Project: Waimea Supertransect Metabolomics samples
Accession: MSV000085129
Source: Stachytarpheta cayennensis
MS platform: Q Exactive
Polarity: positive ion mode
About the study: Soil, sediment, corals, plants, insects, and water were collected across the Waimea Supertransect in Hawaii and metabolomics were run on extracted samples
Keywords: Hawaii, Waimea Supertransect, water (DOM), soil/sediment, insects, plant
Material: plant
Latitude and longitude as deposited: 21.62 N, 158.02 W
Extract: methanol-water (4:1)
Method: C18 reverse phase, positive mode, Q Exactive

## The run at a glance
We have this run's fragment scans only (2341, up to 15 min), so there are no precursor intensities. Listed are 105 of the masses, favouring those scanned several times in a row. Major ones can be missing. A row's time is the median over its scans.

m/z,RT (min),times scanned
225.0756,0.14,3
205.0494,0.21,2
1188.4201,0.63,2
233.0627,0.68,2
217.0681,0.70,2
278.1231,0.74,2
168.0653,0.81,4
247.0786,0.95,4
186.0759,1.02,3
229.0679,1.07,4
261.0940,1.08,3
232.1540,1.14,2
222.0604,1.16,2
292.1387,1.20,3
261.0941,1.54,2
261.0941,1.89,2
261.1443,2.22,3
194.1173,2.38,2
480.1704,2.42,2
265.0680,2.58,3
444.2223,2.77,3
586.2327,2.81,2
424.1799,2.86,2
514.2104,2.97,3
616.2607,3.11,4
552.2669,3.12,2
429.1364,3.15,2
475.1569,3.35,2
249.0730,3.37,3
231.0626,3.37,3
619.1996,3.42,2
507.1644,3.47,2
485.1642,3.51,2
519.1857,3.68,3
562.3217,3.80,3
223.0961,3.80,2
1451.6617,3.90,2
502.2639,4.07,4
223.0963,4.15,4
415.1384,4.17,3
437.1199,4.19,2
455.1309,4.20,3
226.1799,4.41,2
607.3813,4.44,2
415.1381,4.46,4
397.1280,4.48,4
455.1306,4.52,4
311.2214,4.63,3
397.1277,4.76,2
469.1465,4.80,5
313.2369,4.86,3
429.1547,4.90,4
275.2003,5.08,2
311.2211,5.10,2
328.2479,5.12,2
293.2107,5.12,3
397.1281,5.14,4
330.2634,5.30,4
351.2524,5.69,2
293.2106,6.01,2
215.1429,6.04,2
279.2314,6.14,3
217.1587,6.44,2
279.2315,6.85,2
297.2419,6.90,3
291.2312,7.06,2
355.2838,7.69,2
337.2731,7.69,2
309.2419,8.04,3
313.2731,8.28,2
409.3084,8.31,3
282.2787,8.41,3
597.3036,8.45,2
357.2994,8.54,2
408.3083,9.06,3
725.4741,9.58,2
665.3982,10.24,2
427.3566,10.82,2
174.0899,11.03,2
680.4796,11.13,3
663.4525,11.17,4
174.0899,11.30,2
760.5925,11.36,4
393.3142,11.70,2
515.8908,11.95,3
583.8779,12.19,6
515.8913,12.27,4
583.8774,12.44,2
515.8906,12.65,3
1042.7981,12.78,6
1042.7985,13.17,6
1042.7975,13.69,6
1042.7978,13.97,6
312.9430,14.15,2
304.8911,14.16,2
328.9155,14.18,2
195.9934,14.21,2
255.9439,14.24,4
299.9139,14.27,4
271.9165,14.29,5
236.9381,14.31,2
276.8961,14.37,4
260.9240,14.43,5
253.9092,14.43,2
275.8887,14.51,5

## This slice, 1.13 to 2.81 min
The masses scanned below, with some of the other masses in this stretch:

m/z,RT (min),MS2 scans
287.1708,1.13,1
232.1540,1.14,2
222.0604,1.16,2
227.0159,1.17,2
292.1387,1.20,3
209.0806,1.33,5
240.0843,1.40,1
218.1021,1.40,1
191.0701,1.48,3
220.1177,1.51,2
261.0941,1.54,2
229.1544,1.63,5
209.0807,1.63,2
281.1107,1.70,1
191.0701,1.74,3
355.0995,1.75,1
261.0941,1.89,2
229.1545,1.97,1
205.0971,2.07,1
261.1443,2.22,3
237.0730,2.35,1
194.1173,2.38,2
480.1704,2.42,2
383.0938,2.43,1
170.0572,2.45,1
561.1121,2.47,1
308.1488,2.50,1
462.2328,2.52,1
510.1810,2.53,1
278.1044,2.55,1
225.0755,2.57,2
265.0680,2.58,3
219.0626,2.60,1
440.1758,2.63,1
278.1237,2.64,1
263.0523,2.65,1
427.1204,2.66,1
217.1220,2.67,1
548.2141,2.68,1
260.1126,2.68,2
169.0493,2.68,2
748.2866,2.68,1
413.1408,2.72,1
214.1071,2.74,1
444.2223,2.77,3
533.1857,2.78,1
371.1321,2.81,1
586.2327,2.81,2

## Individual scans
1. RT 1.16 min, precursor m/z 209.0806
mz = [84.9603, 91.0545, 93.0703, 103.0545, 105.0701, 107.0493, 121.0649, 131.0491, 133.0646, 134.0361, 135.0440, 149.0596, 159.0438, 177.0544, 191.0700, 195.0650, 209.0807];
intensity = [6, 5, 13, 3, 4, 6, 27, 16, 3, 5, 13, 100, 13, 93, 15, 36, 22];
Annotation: The ion is C11H13O4+.
Fragment ions: m/z 91.0545 C7H7+; m/z 93.0703 C7H9+; m/z 107.0493 C7H7O+; m/z 121.0649 C8H9O+ (C3H4O3 lost); m/z 131.0491 C9H7O+ (C2H6O3 lost); m/z 135.0440 C8H7O2+ (C3H6O2 lost); m/z 149.0596 C9H9O2+ (C2H4O2 lost); m/z 159.0438 C10H7O2+; m/z 177.0544 C10H9O3+ (CH4O lost); m/z 191.0700 C11H11O3+ (H2O lost); m/z 195.0650 C10H11O4+ (CH2 lost); m/z 209.0807 C11H13O4+ (precursor)

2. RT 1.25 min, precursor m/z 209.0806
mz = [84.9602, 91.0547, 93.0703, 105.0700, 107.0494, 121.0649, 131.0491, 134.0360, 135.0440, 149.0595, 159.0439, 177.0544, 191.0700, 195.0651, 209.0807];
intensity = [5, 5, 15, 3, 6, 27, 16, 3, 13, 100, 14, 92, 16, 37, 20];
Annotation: The ion is C11H13O4+.
Fragment ions: m/z 91.0547 C7H7+; m/z 93.0703 C7H9+; m/z 107.0494 C7H7O+; m/z 121.0649 C8H9O+ (C3H4O3 lost); m/z 131.0491 C9H7O+ (C2H6O3 lost); m/z 135.0440 C8H7O2+ (C3H6O2 lost); m/z 149.0595 C9H9O2+ (C2H4O2 lost); m/z 159.0439 C10H7O2+; m/z 177.0544 C10H9O3+ (CH4O lost); m/z 191.0700 C11H11O3+ (H2O lost); m/z 195.0651 C10H11O4+ (CH2 lost); m/z 209.0807 C11H13O4+ (precursor)

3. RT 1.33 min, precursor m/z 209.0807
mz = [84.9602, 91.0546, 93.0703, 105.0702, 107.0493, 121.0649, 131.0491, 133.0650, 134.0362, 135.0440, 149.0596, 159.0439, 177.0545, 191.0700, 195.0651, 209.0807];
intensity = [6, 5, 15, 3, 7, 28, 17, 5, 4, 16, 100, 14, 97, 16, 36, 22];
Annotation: The ion is C11H13O4+.
Fragment ions: m/z 91.0546 C7H7+; m/z 93.0703 C7H9+; m/z 107.0493 C7H7O+; m/z 121.0649 C8H9O+ (C3H4O3 lost); m/z 131.0491 C9H7O+ (C2H6O3 lost); m/z 133.0650 C9H9O+ (C2H4O3 lost); m/z 135.0440 C8H7O2+ (C3H6O2 lost); m/z 149.0596 C9H9O2+ (C2H4O2 lost); m/z 159.0439 C10H7O2+; m/z 177.0545 C10H9O3+ (CH4O lost); m/z 191.0700 C11H11O3+ (H2O lost); m/z 195.0651 C10H11O4+ (CH2 lost); m/z 209.0807 C11H13O4+ (precursor)

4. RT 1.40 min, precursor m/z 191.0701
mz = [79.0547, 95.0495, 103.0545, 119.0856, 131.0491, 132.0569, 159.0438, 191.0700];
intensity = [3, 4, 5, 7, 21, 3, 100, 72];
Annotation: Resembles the [M+H-H2O]+ spectrum of Sinapyl alcohol (COc1cc(C=CCO)cc(OC)c1O, m/z 193.0859); the precursor differs by -H2. 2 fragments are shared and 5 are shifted. Ion formula C11H11O3+. The link is tentative.
Fragment ions: m/z 79.0547 C6H7+; m/z 95.0495 C6H7O+ (C5H4O2 lost); m/z 103.0545 C8H7+ (C3H4O3 lost); m/z 119.0856 C9H11+ (C2O3 lost); m/z 131.0491 C9H7O+ (C2H4O2 lost); m/z 159.0438 C10H7O2+ (CH4O lost); m/z 191.0700 C11H11O3+ (precursor)

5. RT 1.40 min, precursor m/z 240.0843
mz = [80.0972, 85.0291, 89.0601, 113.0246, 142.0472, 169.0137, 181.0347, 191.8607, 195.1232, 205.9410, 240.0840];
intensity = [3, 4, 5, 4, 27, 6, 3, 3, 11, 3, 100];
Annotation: The ion is C9H15NNaO5+. This ion alone may not settle the call.
Fragment ions: m/z 85.0291 C4H5O2+; m/z 89.0601 C4H9O2+; m/z 142.0472 C4H9NNaO3+ (C5H6O2 lost); m/z 240.0840 C9H15NNaO5+ (precursor)

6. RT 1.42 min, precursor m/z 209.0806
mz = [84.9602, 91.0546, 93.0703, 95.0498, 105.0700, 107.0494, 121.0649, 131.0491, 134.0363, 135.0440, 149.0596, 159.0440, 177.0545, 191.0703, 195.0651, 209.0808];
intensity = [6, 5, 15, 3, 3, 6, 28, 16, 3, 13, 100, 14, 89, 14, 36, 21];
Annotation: The ion is C11H13O4+.
Fragment ions: m/z 91.0546 C7H7+; m/z 93.0703 C7H9+; m/z 107.0494 C7H7O+; m/z 121.0649 C8H9O+ (C3H4O3 lost); m/z 131.0491 C9H7O+ (C2H6O3 lost); m/z 135.0440 C8H7O2+ (C3H6O2 lost); m/z 149.0596 C9H9O2+ (C2H4O2 lost); m/z 159.0440 C10H7O2+; m/z 177.0545 C10H9O3+ (CH4O lost); m/z 191.0703 C11H11O3+ (H2O lost); m/z 195.0651 C10H11O4+ (CH2 lost); m/z 209.0808 C11H13O4+ (precursor)

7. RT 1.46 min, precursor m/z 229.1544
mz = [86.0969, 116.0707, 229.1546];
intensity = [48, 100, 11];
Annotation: C11H21N2O3+; most likely C11H20N2O3 as [M+H]+. No structure assigned. Class: Carboxylic acids and derivatives.
Fragment ions: m/z 86.0969 C5H12N+; m/z 116.0707 C5H10NO2+; m/z 229.1546 C11H21N2O3+ (precursor)
Ranked candidates for C11H20N2O3 [M+H]+: 0.18 H-Ile-Pro-OH, CCC(C)C(N)C(=O)N1CCCC1C(=O)O; 0.14 Leucylproline, CC(C)CC(N)C(=O)N1CCCC1C(=O)O; 0.68 none of these

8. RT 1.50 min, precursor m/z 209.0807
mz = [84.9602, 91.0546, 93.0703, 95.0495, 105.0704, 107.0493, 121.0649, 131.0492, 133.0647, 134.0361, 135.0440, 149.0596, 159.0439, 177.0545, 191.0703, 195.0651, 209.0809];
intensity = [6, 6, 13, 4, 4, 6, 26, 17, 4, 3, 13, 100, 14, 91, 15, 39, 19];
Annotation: The ion is C11H13O4+.
Fragment ions: m/z 91.0546 C7H7+; m/z 93.0703 C7H9+; m/z 105.0704 C8H9+; m/z 107.0493 C7H7O+; m/z 121.0649 C8H9O+ (C3H4O3 lost); m/z 131.0492 C9H7O+ (C2H6O3 lost); m/z 133.0647 C9H9O+ (C2H4O3 lost); m/z 135.0440 C8H7O2+ (C3H6O2 lost); m/z 149.0596 C9H9O2+ (C2H4O2 lost); m/z 159.0439 C10H7O2+; m/z 177.0545 C10H9O3+ (CH4O lost); m/z 191.0703 C11H11O3+ (H2O lost); m/z 195.0651 C10H11O4+ (CH2 lost); m/z 209.0809 C11H13O4+ (precursor)

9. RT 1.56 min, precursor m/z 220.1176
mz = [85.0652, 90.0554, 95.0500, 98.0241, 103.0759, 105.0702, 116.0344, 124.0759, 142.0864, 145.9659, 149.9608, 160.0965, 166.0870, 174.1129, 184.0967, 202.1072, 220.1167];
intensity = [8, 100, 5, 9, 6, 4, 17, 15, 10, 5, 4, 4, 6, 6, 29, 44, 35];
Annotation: Level 2: pantothenic acid | C9H17NO5 | [M+H]+ | CC(C)(CO)C(O)C(=O)NCCC(=O)O.
Fragment ions: m/z 85.0652 C5H9O+; m/z 90.0554 C3H8NO2+; m/z 95.0500 C6H7O+; m/z 98.0241 C4H4NO2+; m/z 103.0759 C5H11O2+ (piece *C(O)C(C)(C)CO); m/z 116.0344 C4H6NO3+ (piece *C(=O)NCCC(=O)O); m/z 124.0759 C7H10NO+; m/z 142.0864 C7H12NO2+ (C2H6O3 lost); m/z 160.0965 C7H14NO3+ (piece *CNC(=O)C(O)C(C)(C)CO); m/z 166.0870 C9H12NO2+ (3 H2O lost); m/z 174.1129 C8H16NO3+ (CH2O2 lost); m/z 184.0967 C9H14NO3+ (2 H2O lost); m/z 202.1072 C9H16NO4+ (H2O lost); m/z 220.1167 C9H18NO5+ (precursor)

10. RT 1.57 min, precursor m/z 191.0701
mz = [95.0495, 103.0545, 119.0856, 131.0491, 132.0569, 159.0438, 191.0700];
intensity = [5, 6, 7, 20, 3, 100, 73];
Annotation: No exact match. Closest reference: Sinapyl alcohol, COc1cc(C=CCO)cc(OC)c1O ([M+H-H2O]+ 193.0859), shifted by -2.0157 (-H2). (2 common, 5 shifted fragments) Ion formula C11H11O3+. The link is tentative.
Fragment ions: m/z 95.0495 C6H7O+ (C5H4O2 lost); m/z 103.0545 C8H7+ (C3H4O3 lost); m/z 119.0856 C9H11+ (C2O3 lost); m/z 131.0491 C9H7O+ (C2H4O2 lost); m/z 159.0438 C10H7O2+ (CH4O lost); m/z 191.0700 C11H11O3+ (precursor)

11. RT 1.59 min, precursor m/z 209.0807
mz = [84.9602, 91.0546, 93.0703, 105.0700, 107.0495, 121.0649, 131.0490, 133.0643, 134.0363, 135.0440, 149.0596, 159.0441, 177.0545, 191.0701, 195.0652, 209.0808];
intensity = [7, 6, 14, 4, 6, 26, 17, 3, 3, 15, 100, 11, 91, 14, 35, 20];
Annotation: The ion is C11H13O4+.
Fragment ions: m/z 91.0546 C7H7+; m/z 93.0703 C7H9+; m/z 107.0495 C7H7O+; m/z 121.0649 C8H9O+ (C3H4O3 lost); m/z 131.0490 C9H7O+ (C2H6O3 lost); m/z 135.0440 C8H7O2+ (C3H6O2 lost); m/z 149.0596 C9H9O2+ (C2H4O2 lost); m/z 159.0441 C10H7O2+; m/z 177.0545 C10H9O3+ (CH4O lost); m/z 191.0701 C11H11O3+ (H2O lost); m/z 195.0652 C10H11O4+ (CH2 lost); m/z 209.0808 C11H13O4+ (precursor)

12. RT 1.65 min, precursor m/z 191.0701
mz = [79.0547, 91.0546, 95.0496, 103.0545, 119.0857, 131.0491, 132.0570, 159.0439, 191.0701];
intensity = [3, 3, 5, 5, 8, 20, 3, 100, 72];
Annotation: Level 3: related to the [M+H-H2O]+ ion of Sinapyl alcohol, COc1cc(C=CCO)cc(OC)c1O, with -H2 (-2.0157 Da). (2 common, 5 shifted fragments) Ion formula C11H11O3+. The link is tentative.
Fragment ions: m/z 79.0547 C6H7+; m/z 91.0546 C7H7+; m/z 95.0496 C6H7O+ (C5H4O2 lost); m/z 103.0545 C8H7+ (C3H4O3 lost); m/z 119.0857 C9H11+ (C2O3 lost); m/z 131.0491 C9H7O+ (C2H4O2 lost); m/z 159.0439 C10H7O2+ (CH4O lost); m/z 191.0701 C11H11O3+ (precursor)

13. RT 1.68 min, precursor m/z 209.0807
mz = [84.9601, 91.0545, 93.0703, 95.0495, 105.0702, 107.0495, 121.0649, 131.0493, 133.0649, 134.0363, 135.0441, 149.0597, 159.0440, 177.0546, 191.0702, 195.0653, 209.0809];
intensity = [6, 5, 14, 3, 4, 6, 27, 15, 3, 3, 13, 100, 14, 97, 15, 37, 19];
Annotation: The ion is C11H13O4+.
Fragment ions: m/z 91.0545 C7H7+; m/z 93.0703 C7H9+; m/z 107.0495 C7H7O+; m/z 121.0649 C8H9O+ (C3H4O3 lost); m/z 131.0493 C9H7O+ (C2H6O3 lost); m/z 135.0441 C8H7O2+ (C3H6O2 lost); m/z 149.0597 C9H9O2+ (C2H4O2 lost); m/z 159.0440 C10H7O2+; m/z 177.0546 C10H9O3+ (CH4O lost); m/z 191.0702 C11H11O3+ (H2O lost); m/z 195.0653 C10H11O4+ (CH2 lost); m/z 209.0809 C11H13O4+ (precursor)

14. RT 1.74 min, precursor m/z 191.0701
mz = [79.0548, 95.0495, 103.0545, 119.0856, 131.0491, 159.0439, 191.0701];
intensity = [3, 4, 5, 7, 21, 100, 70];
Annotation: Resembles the [M+H-H2O]+ spectrum of Sinapyl alcohol (COc1cc(C=CCO)cc(OC)c1O, m/z 193.0859); the precursor differs by -H2. (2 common, 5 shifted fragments) That gives C11H11O3+. The scaffold is a hypothesis.
Fragment ions: m/z 79.0548 C6H7+; m/z 95.0495 C6H7O+ (C5H4O2 lost); m/z 103.0545 C8H7+ (C3H4O3 lost); m/z 119.0856 C9H11+ (C2O3 lost); m/z 131.0491 C9H7O+ (C2H4O2 lost); m/z 159.0439 C10H7O2+ (CH4O lost); m/z 191.0701 C11H11O3+ (precursor)

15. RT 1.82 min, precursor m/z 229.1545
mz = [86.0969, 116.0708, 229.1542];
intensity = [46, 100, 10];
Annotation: C11H21N2O3+; most likely C11H20N2O3 as [M+H]+. No structure assigned. Class: Carboxylic acids and derivatives.
Fragment ions: m/z 86.0969 C5H12N+; m/z 116.0708 C5H10NO2+; m/z 229.1542 C11H21N2O3+ (precursor)
Ranked candidates for C11H20N2O3 [M+H]+: 0.13 Leucylproline, CC(C)CC(N)C(=O)N1CCCC1C(=O)O; 0.11 H-Ile-Pro-OH, CCC(C)C(N)C(=O)N1CCCC1C(=O)O; 0.76 none of these

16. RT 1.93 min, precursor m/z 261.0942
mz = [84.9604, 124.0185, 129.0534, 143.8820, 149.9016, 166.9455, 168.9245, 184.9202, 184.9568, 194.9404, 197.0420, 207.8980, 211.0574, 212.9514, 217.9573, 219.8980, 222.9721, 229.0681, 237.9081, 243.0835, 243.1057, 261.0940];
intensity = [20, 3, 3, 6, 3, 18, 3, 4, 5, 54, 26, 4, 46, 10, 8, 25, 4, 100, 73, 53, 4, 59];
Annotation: Probably not a sample metabolite as such: calcium adduct ion, CaC9H21N2O2S+.

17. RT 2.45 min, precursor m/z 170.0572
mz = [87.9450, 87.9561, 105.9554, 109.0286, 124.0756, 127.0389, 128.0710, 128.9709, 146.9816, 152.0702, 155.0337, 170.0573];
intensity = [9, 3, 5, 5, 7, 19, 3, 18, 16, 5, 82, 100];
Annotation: Fragments with one fitting formula: 127.0389 C6H7O3+, 109.0286 C6H5O2+.

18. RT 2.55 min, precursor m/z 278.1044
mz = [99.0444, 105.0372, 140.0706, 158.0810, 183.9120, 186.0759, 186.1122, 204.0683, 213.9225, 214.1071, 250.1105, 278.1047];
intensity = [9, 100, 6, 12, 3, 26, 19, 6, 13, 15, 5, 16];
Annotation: Fragments with one fitting formula: 158.0810 C7H12NO3+, 140.0706 C7H10NO2+, 99.0444 C5H7O2+.

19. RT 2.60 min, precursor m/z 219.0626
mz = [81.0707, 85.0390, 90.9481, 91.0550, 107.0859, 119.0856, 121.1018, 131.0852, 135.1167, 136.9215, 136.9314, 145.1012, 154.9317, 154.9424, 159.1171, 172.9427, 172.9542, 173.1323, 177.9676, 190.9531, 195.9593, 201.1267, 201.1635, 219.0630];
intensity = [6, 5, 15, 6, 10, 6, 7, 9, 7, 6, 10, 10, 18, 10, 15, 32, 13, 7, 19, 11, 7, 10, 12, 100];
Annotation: Fragments with one fitting formula: 119.0856 C9H11+, 107.0859 C8H11+.

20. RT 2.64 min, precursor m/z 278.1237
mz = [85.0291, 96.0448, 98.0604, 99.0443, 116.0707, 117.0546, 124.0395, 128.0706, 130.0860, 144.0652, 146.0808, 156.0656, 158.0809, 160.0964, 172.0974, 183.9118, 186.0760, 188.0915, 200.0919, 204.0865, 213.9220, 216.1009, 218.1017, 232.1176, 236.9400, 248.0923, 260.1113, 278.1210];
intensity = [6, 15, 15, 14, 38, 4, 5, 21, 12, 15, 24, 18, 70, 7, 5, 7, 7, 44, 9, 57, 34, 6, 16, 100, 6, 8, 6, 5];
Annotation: Candidate ion formulas, none certain: C11H20NO7+ 0.81. Top candidate: [M+H]+ of C11H19NO7. If C11H20NO7+: fragments: 232.1176 C10H18NO5+, 218.1017 C9H16NO5+, 204.0865 C8H14NO5+, 200.0919 C9H14NO4+, 188.0915 C8H14NO4+, 186.0760 C8H12NO4+, 172.0974 C8H14NO3+, 160.0964 C7H14NO3+, 158.0809 C7H12NO3+, 156.0656 C7H10NO3+, 146.0808 C6H12NO3+, 144.0652 C6H10NO3+, 130.0860 C6H12NO2+, 128.0706 C6H10NO2+, 124.0395 C6H6NO2+, 117.0546 C5H9O3+, 116.0707 C5H10NO2+, 99.0443 C5H7O2+, 98.0604 C5H8NO+, 96.0448 C5H6NO+, 85.0291 C4H5O2+. Mass differences fit C6H10O5 to 116.0707, C6H12O6 to 98.0604.

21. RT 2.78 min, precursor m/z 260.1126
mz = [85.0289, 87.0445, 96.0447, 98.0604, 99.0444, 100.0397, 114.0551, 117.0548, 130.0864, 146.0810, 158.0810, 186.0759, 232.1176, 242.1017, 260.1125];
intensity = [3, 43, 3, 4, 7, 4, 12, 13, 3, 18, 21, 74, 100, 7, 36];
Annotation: The ion is C11H18NO6+.
Fragment ions: m/z 87.0445 C4H7O2+; m/z 98.0604 C5H8NO+; m/z 99.0444 C5H7O2+; m/z 114.0551 C5H8NO2+; m/z 117.0548 C5H9O3+; m/z 146.0810 C6H12NO3+; m/z 158.0810 C7H12NO3+; m/z 186.0759 C8H12NO4+ (C3H6O2 lost); m/z 232.1176 C10H18NO5+ (CO lost); m/z 242.1017 C11H16NO5+ (H2O lost); m/z 260.1125 C11H18NO6+ (precursor)

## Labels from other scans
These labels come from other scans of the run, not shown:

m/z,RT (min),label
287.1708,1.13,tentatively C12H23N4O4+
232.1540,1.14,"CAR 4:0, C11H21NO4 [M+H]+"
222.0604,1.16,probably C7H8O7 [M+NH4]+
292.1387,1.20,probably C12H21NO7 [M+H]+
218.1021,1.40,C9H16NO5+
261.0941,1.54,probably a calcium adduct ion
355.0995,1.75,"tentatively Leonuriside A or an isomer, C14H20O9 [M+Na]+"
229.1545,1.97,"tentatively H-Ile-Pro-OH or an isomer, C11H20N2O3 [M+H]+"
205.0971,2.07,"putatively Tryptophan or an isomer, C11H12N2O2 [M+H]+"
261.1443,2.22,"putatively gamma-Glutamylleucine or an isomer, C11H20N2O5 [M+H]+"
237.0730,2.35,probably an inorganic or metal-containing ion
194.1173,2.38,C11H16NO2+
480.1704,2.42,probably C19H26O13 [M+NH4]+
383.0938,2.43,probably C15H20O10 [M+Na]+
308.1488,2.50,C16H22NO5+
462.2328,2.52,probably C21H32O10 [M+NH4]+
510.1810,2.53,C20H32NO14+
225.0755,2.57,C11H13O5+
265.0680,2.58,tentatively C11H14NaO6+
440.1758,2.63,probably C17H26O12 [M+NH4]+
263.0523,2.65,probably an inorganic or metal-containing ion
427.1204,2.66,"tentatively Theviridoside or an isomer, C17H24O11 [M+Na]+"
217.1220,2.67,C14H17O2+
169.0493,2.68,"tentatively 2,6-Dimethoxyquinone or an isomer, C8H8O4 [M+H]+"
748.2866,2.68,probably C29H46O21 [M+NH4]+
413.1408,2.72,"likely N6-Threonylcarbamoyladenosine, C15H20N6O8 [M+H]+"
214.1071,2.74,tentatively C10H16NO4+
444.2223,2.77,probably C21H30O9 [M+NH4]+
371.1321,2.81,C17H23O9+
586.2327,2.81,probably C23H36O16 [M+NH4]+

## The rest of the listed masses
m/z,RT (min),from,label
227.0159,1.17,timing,probably [M+Na]+ of the molecule that gives 222.0604 (C7H8O7)
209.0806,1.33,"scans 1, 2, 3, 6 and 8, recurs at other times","C11H13O4+ (perhaps background, or a peak's tail)"
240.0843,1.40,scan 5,probably C9H15NNaO5+
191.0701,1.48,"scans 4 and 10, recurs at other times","C11H11O3+ (perhaps background, or a peak's tail)"
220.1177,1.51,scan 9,"putatively pantothenic acid, C9H17NO5 [M+H]+"
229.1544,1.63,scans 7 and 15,probably C11H20N2O3 [M+H]+
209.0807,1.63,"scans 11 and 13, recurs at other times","C11H13O4+ (perhaps background, or a peak's tail)"
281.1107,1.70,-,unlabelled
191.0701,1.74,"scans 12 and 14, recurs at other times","C11H11O3+ (perhaps background, or a peak's tail)"
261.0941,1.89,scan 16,probably a calcium adduct ion
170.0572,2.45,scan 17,unlabelled
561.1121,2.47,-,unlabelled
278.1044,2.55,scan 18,unlabelled
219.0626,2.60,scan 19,unlabelled
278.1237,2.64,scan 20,unlabelled
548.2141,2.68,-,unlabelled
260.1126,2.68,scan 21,C11H18NO6+
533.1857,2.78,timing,probably [M+H-2H2O]+ of the molecule that gives 586.2327 (C23H36O16)

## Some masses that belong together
- At 1.16 min, 2 masses probably come from one molecule, C7H8O7: 222.0604 [M+NH4]+ and 227.0159 [M+Na]+.
- At 2.81 min, 2 masses probably come from one molecule, C23H36O16: 586.2327 [M+NH4]+ and 533.1857 [M+H-2H2O]+.